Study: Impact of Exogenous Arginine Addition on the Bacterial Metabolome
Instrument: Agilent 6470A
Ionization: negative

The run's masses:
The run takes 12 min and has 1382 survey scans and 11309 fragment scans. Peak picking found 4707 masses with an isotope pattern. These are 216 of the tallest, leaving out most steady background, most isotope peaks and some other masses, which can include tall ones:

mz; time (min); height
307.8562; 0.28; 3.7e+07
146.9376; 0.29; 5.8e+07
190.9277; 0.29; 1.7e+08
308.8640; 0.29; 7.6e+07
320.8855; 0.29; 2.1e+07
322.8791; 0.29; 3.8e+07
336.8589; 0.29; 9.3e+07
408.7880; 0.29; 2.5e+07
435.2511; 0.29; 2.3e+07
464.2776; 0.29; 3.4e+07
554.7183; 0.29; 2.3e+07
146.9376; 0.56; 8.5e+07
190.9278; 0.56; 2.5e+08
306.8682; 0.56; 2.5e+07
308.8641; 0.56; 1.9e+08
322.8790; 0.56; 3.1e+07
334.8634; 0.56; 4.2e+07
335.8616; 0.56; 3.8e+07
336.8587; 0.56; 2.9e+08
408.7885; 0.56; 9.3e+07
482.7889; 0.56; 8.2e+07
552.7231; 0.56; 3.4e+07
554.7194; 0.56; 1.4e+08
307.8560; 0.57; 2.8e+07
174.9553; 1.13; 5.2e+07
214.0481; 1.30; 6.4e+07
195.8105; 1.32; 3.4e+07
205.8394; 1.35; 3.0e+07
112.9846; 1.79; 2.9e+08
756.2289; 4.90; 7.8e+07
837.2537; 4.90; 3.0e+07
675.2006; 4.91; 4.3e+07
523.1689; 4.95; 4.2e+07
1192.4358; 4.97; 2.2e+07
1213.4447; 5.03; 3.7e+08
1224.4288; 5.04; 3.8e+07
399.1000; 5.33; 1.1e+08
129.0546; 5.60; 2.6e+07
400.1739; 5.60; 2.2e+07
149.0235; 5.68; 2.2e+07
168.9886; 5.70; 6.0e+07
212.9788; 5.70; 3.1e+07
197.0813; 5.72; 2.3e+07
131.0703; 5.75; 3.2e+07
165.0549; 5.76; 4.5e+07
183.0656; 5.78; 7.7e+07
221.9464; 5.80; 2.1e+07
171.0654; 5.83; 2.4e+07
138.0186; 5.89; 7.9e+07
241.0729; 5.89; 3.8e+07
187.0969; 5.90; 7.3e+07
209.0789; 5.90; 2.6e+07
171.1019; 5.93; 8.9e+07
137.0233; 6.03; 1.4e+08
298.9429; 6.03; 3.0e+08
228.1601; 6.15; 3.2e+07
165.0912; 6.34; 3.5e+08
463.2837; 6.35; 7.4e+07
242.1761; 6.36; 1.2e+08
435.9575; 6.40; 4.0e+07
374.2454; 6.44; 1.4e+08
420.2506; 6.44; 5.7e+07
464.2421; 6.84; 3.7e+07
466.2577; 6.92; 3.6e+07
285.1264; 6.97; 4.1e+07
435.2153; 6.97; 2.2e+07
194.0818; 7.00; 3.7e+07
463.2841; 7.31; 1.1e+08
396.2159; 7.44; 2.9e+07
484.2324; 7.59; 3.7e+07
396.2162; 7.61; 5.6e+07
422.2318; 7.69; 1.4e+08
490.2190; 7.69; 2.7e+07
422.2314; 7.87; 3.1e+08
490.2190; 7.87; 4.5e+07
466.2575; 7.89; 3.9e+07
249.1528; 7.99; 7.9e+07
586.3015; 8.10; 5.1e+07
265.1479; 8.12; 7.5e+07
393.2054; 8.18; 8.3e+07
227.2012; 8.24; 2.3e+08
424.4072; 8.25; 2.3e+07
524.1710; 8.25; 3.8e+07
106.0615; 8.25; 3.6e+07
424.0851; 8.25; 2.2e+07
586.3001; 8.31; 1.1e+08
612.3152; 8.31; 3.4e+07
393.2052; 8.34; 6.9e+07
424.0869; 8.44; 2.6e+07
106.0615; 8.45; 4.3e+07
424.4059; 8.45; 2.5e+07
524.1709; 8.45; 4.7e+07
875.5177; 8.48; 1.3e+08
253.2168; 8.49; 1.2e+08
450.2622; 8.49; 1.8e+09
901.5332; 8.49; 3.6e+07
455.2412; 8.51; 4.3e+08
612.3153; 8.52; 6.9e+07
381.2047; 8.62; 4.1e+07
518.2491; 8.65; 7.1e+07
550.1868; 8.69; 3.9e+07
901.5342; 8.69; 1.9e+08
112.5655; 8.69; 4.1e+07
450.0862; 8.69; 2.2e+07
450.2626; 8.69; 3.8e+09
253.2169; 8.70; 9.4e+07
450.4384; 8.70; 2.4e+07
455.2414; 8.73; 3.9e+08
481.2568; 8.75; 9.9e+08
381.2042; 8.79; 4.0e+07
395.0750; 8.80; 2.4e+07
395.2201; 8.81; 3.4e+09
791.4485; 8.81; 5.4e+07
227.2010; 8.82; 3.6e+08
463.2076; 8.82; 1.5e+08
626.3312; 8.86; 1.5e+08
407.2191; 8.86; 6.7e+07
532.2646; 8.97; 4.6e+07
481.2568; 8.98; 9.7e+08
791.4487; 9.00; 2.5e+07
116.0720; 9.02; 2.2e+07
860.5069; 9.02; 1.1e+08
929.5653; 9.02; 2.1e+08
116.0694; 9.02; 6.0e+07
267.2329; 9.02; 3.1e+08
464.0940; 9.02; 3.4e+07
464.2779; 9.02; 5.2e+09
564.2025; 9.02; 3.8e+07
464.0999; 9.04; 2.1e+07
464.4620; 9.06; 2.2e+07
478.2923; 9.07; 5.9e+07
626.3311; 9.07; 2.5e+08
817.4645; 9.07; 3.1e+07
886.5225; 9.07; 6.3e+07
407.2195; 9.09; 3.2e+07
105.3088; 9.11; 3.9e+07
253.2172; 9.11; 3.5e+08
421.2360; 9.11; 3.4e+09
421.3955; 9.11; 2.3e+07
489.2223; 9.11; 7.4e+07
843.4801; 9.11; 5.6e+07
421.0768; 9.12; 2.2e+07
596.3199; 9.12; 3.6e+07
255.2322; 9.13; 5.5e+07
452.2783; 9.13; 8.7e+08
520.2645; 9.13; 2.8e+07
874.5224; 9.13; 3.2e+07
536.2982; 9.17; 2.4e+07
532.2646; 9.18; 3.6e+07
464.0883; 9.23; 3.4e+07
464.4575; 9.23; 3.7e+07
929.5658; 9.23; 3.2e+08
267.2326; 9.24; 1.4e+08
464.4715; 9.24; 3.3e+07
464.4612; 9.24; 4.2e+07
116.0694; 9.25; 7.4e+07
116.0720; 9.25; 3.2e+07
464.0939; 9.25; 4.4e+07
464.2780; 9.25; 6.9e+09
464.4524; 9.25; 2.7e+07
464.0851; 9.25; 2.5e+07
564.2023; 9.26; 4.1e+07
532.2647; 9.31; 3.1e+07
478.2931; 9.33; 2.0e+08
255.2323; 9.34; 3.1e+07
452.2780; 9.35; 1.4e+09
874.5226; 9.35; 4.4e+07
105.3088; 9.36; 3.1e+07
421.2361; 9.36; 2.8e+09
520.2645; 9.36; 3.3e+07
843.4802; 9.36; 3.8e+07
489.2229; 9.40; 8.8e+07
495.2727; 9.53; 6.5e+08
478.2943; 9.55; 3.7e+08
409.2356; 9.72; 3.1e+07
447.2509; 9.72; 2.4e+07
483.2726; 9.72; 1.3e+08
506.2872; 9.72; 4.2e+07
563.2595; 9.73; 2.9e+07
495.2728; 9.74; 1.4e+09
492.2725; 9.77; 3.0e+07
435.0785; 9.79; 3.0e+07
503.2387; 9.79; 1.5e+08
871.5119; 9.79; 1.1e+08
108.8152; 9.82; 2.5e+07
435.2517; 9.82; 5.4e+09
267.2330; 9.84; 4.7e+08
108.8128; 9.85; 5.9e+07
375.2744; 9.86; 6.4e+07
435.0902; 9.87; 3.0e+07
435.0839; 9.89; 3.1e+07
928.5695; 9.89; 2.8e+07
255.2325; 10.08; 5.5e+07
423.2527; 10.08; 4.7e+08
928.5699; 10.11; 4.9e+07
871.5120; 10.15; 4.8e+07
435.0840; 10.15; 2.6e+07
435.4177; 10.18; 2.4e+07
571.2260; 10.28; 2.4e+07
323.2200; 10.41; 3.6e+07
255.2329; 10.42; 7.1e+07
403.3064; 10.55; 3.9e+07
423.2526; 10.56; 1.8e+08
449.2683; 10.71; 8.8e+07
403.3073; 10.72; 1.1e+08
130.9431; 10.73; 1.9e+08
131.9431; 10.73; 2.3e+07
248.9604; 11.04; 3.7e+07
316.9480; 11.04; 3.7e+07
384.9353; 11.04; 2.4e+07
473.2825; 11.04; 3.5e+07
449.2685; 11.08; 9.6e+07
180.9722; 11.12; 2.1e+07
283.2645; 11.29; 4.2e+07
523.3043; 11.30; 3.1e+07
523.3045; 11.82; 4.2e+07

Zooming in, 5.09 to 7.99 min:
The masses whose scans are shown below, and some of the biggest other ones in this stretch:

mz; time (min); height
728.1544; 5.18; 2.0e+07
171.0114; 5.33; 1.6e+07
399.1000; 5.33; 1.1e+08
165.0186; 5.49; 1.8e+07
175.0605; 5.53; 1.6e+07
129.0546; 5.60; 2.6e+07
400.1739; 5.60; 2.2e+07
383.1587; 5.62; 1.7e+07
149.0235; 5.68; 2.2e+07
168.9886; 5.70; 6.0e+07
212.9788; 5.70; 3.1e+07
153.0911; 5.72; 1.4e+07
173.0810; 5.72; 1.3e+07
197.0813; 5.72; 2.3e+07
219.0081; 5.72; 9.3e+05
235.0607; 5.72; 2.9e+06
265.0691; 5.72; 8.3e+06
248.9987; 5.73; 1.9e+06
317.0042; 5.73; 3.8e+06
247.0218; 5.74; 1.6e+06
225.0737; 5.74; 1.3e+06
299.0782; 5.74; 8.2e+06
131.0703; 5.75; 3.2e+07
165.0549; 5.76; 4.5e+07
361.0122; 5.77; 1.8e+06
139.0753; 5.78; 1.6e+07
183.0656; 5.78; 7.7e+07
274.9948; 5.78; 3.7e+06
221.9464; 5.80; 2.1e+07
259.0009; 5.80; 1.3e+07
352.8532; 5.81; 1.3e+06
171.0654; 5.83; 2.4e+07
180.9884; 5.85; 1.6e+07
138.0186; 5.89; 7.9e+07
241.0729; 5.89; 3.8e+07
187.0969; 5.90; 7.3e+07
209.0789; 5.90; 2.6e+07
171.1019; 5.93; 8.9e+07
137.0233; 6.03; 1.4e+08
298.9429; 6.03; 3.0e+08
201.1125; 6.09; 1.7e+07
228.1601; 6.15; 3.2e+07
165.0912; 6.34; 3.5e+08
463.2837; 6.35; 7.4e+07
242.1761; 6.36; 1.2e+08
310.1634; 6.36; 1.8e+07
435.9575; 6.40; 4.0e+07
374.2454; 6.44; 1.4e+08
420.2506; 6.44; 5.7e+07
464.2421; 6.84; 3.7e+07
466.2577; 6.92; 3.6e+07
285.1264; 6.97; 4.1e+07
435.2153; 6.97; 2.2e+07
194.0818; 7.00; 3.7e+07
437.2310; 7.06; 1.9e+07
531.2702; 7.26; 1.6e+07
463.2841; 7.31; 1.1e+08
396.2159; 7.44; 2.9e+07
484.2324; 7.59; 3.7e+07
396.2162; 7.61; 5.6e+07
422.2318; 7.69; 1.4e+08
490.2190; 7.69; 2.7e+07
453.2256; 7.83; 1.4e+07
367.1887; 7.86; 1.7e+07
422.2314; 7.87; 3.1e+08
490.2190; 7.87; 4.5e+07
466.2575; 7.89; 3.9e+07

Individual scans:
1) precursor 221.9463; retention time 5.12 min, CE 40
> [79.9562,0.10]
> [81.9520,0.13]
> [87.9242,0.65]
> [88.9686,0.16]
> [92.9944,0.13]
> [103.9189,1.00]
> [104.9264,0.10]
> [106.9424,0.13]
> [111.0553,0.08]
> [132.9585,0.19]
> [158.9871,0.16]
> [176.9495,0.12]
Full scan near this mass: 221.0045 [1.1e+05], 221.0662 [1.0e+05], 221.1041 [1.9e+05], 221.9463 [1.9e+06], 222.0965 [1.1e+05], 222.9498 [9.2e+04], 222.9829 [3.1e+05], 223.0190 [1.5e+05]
Reads as inorganic or metal-containing ion.

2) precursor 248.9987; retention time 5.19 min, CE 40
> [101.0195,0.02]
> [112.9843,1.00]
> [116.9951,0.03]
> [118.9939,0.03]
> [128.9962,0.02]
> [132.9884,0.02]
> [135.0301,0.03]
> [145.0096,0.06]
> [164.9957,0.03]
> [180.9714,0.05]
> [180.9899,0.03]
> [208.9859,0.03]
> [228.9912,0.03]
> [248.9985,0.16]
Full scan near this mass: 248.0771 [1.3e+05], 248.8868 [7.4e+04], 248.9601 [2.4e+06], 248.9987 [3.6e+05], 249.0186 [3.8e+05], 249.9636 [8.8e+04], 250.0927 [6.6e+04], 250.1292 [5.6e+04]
Best ion formula, uncertain: C7H3F6O3-. This ion alone may not settle the call. The spectrum may be mixed.
Annotated peaks:
  248.9985 precursor
  112.9843 C2F3O2-

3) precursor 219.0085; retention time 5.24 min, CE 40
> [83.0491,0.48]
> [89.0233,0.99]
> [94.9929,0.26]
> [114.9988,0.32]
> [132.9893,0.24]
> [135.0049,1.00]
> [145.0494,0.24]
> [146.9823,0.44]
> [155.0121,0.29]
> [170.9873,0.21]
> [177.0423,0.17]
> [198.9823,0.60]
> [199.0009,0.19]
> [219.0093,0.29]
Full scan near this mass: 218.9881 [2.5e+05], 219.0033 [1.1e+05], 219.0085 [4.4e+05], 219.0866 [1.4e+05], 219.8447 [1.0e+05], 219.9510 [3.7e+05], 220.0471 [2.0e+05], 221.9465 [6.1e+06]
Best ion formula, uncertain: C6H5F4O4-. What was isolated is the M+2 isotope of that ion. The spectrum may be mixed.

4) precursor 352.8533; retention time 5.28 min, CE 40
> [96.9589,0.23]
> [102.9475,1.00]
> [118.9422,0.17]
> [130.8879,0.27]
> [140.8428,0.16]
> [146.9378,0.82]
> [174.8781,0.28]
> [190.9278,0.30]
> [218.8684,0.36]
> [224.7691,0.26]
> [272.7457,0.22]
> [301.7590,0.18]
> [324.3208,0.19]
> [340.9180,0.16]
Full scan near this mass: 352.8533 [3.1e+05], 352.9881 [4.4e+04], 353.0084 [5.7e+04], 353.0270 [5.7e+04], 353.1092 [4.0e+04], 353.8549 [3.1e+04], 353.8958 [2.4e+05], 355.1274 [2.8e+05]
Reads as inorganic or metal-containing ion.

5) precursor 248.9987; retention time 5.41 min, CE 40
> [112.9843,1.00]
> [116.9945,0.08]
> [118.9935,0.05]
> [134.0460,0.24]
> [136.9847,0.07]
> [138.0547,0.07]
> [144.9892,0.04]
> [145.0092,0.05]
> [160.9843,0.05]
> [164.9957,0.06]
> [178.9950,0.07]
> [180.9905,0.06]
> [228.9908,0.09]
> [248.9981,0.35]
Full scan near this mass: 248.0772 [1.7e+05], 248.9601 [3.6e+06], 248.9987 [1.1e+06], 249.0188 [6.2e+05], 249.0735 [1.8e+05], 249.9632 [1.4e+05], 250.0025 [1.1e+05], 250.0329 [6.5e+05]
Best ion formula, uncertain: C7H3F6O3-. The spectrum may be mixed.
Annotated peaks:
  248.9981 precursor
  228.9908 C7H2F5O3- loss of HF
  180.9905 C6HF4O2- loss of CH2F2O
  178.9950 C6H2F3O3- loss of CHF3
  164.9957 C6HF4O- loss of CH2F2O2
  136.9847 C4F3O2-
  118.9935 C4HF2O2-
  116.9945 C5F3-
  112.9843 C2F3O2-

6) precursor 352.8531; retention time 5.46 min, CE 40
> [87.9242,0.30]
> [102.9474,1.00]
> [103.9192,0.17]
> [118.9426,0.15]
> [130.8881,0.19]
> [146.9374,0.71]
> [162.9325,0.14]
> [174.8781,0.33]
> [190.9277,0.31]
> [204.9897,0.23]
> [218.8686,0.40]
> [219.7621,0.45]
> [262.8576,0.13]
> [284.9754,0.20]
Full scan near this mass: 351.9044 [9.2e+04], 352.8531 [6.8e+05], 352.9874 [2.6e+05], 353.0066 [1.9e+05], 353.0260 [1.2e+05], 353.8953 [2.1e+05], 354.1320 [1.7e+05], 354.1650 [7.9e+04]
Reads as inorganic or metal-containing ion.

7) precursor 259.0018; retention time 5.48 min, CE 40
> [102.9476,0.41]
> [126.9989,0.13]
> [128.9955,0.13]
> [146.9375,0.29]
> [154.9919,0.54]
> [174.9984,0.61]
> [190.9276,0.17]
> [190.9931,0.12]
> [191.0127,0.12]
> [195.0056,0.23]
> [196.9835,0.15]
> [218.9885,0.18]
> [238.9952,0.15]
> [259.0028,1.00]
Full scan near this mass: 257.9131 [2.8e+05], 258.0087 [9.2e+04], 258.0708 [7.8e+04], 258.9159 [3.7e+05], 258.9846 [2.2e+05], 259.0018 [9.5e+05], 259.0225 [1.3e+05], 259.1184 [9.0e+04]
Best ion formula, uncertain: C6H4F7O3-. What was isolated is the M+2 isotope of that ion. The spectrum may be mixed.

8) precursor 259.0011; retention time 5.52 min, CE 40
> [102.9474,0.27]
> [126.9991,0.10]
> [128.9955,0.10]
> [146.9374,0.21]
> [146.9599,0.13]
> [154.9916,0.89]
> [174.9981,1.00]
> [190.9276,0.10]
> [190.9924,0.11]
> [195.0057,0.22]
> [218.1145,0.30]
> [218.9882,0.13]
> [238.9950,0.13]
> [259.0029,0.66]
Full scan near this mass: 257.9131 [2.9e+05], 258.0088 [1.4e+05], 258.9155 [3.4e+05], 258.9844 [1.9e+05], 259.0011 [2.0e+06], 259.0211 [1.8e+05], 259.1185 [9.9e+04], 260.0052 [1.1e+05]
Best ion formula, uncertain: C6H4F7O3-. What was isolated is the M+2 isotope of that ion.

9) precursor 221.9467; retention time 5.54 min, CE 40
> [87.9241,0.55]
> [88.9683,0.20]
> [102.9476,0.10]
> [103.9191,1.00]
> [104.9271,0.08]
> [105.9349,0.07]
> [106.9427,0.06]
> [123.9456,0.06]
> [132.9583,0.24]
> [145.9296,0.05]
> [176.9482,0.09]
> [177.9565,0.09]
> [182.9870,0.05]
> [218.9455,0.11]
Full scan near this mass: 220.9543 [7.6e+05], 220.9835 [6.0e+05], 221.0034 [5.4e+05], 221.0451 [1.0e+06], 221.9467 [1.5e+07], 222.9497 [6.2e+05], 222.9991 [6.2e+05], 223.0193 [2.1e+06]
Reads as inorganic or metal-containing ion.

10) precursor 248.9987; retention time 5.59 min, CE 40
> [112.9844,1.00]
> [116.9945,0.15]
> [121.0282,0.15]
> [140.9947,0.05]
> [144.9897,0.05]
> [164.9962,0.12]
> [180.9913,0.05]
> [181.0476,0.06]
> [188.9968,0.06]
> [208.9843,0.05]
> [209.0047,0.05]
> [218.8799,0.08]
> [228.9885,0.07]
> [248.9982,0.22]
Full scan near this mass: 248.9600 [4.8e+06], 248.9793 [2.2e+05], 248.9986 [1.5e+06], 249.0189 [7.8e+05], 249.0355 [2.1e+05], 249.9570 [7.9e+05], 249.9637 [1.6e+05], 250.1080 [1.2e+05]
Best ion formula, uncertain: C7H3F6O3-. A better scan would help confirm this. The spectrum may be mixed.
Annotated peaks:
  248.9982 precursor
  188.9968 C5H2F5O2- loss of C2HFO
  116.9945 C5F3-
  112.9844 C2F3O2-

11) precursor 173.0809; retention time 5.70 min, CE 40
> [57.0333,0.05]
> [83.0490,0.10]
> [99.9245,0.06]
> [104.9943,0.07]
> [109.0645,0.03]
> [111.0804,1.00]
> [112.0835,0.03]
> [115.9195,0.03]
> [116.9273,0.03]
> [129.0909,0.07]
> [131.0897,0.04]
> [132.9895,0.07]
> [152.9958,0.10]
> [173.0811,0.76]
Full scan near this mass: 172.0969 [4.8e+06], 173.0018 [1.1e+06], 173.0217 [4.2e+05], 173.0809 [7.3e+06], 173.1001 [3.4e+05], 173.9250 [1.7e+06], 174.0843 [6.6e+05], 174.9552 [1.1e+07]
[M-H]- of C8H14O4, probably Suberic acid, O=C(O)CCCCCCC(=O)O. A better scan would help confirm this.
Candidates for C8H14O4 [M-H]-, with the chance of each:
  Suberic acid, O=C(O)CCCCCCC(=O)O: 74%
  other: 26%
Annotated peaks:
  173.0811 precursor
  129.0909 C7H13O2- loss of CO2
  111.0804 C7H11O- loss of CH2O3
  83.0490 C5H7O- loss of C3H6O3
  57.0333 C3H5O-

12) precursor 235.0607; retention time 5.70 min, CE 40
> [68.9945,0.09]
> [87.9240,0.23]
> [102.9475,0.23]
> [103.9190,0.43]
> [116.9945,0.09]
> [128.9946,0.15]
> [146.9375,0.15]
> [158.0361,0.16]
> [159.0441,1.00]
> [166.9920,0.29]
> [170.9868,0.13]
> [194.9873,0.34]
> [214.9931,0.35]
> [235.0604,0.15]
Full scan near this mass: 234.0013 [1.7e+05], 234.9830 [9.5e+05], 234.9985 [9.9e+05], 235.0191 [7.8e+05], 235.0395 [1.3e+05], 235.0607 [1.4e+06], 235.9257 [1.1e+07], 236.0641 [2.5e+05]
Composition C12H11O5-; not identified further. Much of the strong signal is not assigned to this ion. The spectrum may be mixed.

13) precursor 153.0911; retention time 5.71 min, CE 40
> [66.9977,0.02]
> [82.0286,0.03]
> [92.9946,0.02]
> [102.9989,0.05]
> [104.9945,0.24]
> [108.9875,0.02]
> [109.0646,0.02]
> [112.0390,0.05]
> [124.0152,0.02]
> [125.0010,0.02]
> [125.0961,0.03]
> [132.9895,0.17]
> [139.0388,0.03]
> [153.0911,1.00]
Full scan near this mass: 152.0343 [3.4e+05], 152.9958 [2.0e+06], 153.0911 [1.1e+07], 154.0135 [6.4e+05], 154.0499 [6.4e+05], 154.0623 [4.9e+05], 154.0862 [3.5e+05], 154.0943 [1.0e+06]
C9H13O2-; most likely C9H14O2 as [M-H]-. No structure assigned.

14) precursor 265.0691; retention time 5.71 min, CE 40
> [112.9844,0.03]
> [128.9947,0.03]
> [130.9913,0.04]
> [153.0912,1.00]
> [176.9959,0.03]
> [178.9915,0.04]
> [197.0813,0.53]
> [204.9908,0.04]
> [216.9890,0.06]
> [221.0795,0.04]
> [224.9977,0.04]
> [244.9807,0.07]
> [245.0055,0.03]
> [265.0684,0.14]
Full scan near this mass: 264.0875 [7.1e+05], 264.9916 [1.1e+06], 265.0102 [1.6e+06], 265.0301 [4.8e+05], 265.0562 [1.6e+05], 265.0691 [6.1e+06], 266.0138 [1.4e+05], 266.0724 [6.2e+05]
C11H14NaO6-; most likely C10H14O4 as [M-H+HCOONa]-. No structure assigned. This ion alone may not settle the call.
Annotated peaks:
  265.0684 precursor
  197.0813 C10H13O4- loss of CHNaO2
  153.0912 C9H13O2-

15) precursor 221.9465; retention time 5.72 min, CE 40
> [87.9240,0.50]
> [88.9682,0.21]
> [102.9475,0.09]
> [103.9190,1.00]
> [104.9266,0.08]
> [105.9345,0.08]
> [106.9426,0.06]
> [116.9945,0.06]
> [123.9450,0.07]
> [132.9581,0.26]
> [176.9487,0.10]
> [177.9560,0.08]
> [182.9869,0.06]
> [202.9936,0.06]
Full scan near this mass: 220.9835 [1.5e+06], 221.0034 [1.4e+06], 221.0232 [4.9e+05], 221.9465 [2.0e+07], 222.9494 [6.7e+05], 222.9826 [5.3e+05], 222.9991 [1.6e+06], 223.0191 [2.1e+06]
Reads as inorganic or metal-containing ion.

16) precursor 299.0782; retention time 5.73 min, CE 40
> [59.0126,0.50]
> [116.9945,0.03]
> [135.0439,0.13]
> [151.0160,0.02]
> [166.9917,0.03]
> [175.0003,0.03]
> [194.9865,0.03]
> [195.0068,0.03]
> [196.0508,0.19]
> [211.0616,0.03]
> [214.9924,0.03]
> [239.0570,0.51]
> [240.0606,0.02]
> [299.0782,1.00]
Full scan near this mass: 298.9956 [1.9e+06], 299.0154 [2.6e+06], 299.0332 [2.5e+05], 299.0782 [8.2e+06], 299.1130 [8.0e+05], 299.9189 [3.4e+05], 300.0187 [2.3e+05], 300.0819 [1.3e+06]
Best ion formula, uncertain: C14H11N4O4-.
Annotated peaks:
  299.0782 precursor
  239.0570 C12H7N4O2- loss of C2H4O2
  211.0616 C11H7N4O- loss of C3H4O3
  196.0508 C11H6N3O-
  135.0439 C8H7O2-
  116.9945 C2HN2O4-
  59.0126 C2H3O2-

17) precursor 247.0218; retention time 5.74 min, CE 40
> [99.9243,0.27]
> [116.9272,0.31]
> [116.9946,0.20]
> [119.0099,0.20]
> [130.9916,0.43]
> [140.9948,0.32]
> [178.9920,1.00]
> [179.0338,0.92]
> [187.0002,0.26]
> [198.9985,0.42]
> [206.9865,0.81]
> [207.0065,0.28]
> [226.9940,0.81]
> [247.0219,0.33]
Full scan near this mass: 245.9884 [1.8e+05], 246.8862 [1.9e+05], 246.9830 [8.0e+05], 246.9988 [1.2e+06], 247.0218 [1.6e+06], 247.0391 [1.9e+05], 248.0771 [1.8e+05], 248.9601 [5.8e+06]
Best ion formula, uncertain: C8H5F6O2-. The spectrum may be mixed.
Annotated peaks:
  206.9865 C5HF6O2- loss of C3H4
  198.9985 C7HF6- loss of CH4O2
  119.0099 C5H2F3-
  116.9946 C5F3-

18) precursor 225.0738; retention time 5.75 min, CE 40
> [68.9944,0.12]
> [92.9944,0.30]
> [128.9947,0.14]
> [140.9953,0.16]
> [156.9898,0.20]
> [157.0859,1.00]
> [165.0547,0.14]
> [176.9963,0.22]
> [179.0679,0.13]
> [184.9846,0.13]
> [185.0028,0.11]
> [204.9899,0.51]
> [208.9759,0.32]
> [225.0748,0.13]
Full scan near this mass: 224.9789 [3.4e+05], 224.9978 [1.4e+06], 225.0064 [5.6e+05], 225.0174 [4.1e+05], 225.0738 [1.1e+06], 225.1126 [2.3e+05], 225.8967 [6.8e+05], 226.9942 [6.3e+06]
Best ion formula, uncertain: C9H14NaO5-. This ion alone may not settle the call. The spectrum may be mixed.
Annotated peaks:
  225.0748 precursor
  179.0679 C8H12NaO3- loss of CH2O2
  165.0547 C9H9O3-
  157.0859 C8H13O3- loss of CHNaO2
  92.9944 C3H2NaO2-
  68.9944 CH2NaO2-

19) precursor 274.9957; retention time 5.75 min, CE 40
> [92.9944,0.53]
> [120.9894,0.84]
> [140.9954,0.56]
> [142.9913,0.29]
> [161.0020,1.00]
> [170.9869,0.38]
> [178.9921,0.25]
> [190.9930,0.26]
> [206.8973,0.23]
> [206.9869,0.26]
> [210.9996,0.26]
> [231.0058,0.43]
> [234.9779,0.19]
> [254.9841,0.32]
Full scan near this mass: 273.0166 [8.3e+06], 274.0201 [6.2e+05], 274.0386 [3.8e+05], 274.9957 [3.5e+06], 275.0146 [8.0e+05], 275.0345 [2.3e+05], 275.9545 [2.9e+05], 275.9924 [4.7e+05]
Mass differences fit CO2 to 231.0058.

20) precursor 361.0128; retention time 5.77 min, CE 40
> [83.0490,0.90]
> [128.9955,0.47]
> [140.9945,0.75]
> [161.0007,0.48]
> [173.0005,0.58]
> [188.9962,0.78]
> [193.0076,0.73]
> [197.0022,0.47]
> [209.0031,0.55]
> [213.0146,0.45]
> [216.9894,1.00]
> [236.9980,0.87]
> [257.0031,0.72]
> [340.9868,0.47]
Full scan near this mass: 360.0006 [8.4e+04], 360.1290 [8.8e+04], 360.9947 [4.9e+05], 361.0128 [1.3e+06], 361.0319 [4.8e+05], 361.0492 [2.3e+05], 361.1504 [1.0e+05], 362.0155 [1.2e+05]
Candidate ion formulas, none certain: C14H14ClO7S- 0.14.

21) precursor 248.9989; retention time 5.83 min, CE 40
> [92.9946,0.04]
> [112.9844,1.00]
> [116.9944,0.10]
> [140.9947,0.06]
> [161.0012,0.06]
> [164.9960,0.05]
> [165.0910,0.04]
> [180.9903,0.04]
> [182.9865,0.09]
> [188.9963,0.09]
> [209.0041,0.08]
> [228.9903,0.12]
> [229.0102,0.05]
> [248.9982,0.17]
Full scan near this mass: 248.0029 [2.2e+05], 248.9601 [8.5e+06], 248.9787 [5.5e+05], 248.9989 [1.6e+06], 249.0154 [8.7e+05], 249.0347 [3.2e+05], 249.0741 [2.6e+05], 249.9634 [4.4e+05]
Best ion formula, uncertain: C7H3F6O3-. This ion alone may not settle the call. The spectrum may be mixed.
Annotated peaks:
  248.9982 precursor
  228.9903 C7H2F5O3- loss of HF
  188.9963 C5H2F5O2- loss of C2HFO
  180.9903 C6HF4O2- loss of CH2F2O
  116.9944 C5F3-
  112.9844 C2F3O2-
  92.9946 C3F3-

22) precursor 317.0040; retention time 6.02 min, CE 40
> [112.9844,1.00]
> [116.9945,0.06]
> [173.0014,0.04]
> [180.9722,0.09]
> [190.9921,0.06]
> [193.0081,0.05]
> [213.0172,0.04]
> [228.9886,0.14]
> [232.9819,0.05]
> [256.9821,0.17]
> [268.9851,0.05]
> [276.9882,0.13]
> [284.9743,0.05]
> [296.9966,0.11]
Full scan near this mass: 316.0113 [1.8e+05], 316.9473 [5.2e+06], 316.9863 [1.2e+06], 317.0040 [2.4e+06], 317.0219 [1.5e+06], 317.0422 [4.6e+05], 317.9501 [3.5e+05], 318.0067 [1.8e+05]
No annotation. The spectrum may be mixed.

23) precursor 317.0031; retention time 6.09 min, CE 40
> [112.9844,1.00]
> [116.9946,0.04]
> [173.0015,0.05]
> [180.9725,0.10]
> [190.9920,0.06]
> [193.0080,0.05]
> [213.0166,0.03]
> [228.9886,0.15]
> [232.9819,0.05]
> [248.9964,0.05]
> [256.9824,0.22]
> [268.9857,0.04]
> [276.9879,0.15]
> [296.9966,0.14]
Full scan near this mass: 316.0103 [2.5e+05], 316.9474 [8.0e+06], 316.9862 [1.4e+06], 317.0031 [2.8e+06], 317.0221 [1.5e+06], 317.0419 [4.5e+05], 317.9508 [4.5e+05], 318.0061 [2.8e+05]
No annotation. The spectrum may be mixed.

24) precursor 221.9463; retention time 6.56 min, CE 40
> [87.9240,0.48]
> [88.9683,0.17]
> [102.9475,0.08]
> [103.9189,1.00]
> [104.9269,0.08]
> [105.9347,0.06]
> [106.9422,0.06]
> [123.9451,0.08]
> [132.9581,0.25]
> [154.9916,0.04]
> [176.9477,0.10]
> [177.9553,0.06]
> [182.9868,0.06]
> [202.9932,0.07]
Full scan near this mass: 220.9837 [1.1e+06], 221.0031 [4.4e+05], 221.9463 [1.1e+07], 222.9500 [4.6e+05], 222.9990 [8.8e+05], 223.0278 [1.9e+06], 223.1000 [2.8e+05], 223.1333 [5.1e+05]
Reads as inorganic or metal-containing ion.

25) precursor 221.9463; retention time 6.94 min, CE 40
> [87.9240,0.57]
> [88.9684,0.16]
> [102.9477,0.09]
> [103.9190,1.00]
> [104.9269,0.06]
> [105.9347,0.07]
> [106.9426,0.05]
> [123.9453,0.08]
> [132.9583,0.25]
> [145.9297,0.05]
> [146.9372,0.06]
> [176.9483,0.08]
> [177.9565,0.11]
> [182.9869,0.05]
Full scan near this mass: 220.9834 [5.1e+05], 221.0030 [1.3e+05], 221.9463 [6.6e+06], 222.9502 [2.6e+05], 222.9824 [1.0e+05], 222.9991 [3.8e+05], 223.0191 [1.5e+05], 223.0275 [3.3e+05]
Reads as inorganic or metal-containing ion.

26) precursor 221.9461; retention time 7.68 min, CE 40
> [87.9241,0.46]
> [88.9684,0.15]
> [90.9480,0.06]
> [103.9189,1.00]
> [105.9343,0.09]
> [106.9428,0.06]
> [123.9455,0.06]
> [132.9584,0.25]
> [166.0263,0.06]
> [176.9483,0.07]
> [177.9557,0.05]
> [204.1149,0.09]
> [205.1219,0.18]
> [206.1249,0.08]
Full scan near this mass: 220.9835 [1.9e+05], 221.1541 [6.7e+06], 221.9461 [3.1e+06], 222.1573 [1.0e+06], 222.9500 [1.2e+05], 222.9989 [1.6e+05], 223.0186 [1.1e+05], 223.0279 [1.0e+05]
Reads as inorganic or metal-containing ion.

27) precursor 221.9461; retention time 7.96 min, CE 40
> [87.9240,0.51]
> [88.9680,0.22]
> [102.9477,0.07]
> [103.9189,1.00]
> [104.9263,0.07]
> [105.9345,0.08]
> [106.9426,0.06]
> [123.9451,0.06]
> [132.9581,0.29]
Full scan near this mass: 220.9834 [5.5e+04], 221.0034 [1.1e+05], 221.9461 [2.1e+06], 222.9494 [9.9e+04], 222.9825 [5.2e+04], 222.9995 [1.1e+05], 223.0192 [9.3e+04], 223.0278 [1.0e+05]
Reads as inorganic or metal-containing ion.

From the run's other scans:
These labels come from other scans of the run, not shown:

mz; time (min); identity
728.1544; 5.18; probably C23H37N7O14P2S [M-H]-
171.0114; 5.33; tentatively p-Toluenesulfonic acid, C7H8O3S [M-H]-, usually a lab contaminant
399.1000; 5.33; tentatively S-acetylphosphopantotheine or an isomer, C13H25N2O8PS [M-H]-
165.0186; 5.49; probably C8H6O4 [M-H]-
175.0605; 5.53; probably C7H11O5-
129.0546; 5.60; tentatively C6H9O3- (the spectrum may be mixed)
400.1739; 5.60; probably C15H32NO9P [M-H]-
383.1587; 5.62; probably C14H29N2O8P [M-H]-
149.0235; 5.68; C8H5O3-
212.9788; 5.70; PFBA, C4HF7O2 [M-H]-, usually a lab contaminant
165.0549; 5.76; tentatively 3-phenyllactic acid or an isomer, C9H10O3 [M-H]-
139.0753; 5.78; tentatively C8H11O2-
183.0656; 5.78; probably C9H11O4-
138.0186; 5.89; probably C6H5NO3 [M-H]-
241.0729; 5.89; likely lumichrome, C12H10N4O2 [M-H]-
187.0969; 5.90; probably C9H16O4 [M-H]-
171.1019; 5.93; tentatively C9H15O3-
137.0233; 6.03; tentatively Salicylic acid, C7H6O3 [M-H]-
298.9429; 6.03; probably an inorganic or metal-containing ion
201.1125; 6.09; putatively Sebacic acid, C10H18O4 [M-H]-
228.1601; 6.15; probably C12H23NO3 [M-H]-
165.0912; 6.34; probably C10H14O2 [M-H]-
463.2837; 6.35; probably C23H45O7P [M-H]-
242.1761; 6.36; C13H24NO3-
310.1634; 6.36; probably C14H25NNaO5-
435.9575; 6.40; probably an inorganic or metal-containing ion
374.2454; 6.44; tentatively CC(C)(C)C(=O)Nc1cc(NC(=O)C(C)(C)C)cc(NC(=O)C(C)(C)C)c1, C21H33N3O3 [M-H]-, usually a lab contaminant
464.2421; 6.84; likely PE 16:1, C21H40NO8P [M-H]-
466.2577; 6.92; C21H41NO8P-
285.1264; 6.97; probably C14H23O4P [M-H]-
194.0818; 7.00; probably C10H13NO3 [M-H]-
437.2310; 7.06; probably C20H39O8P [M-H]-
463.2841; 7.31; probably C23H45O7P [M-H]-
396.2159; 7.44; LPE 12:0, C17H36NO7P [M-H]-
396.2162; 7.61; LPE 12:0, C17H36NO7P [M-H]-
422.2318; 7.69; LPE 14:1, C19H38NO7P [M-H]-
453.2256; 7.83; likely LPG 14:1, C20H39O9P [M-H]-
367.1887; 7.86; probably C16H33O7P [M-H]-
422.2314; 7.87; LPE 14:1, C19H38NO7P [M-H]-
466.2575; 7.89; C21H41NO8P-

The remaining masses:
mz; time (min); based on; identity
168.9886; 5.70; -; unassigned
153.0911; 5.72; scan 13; probably C9H14O2 [M-H]-
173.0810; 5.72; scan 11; likely Suberic acid, C8H14O4 [M-H]-
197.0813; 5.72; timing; probably [M-H]- of the molecule that gives 265.0691 (C10H14O4)
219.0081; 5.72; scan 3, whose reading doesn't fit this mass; unassigned
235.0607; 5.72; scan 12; probably C12H11O5- (the spectrum may be mixed)
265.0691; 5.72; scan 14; probably C10H14O4 [M-H+HCOONa]-
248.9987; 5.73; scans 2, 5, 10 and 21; tentatively C7H3F6O3- (the spectrum may be mixed)
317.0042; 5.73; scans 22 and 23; unassigned
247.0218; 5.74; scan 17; tentatively C8H5F6O2- (the spectrum may be mixed)
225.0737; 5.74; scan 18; tentatively C9H14NaO5- (the spectrum may be mixed)
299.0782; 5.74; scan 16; tentatively C14H11N4O4-
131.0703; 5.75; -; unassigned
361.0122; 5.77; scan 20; unassigned
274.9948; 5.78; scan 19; unassigned
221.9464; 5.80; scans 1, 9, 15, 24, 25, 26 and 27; probably an inorganic or metal-containing ion
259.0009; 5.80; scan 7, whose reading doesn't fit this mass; unassigned
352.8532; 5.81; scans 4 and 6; probably an inorganic or metal-containing ion
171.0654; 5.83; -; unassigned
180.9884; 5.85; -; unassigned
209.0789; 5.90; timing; probably [M+Na-2H]- of the molecule that gives 187.0969 (C9H16O4)
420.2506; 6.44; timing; probably [M+HCOO]- of the molecule that gives 374.2454 (C21H33N3O3), usually a lab contaminant
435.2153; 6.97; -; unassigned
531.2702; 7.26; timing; probably [M-H+HCOONa]- of the molecule that gives 463.2841 (C23H45O7P)
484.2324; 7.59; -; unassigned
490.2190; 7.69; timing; probably [M-H+HCOONa]- of the molecule that gives 422.2318 (LPE 14:1)
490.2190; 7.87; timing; probably [M-H+HCOONa]- of the molecule that gives 422.2314 (LPE 14:1)

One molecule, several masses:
- At 5.72 min, 2 masses probably come from one molecule, C10H14O4: 265.0691 [M-H+HCOONa]- and 197.0813 [M-H]-.
- At 5.90 min, 2 masses probably come from one molecule, C9H16O4: 187.0969 [M-H]- and 209.0789 [M+Na-2H]-.
- At 6.44 min, 2 masses probably come from one molecule, tentatively CC(C)(C)C(=O)Nc1cc(NC(=O)C(C)(C)C)cc(NC(=O)C(C)(C)C)c1 (C21H33N3O3), usually a lab contaminant: 374.2454 [M-H]- and 420.2506 [M+HCOO]-.
- At 7.31 min, 2 masses probably come from one molecule, C23H45O7P: 463.2841 [M-H]- and 531.2702 [M-H+HCOONa]-.
- At 7.69 min, 2 masses probably come from one molecule, LPE 14:1 (C19H38NO7P): 422.2318 [M-H]- and 490.2190 [M-H+HCOONa]-.
- At 7.87 min, 2 masses probably come from one molecule, LPE 14:1 (C19H38NO7P): 422.2314 [M-H]- and 490.2190 [M-H+HCOONa]-.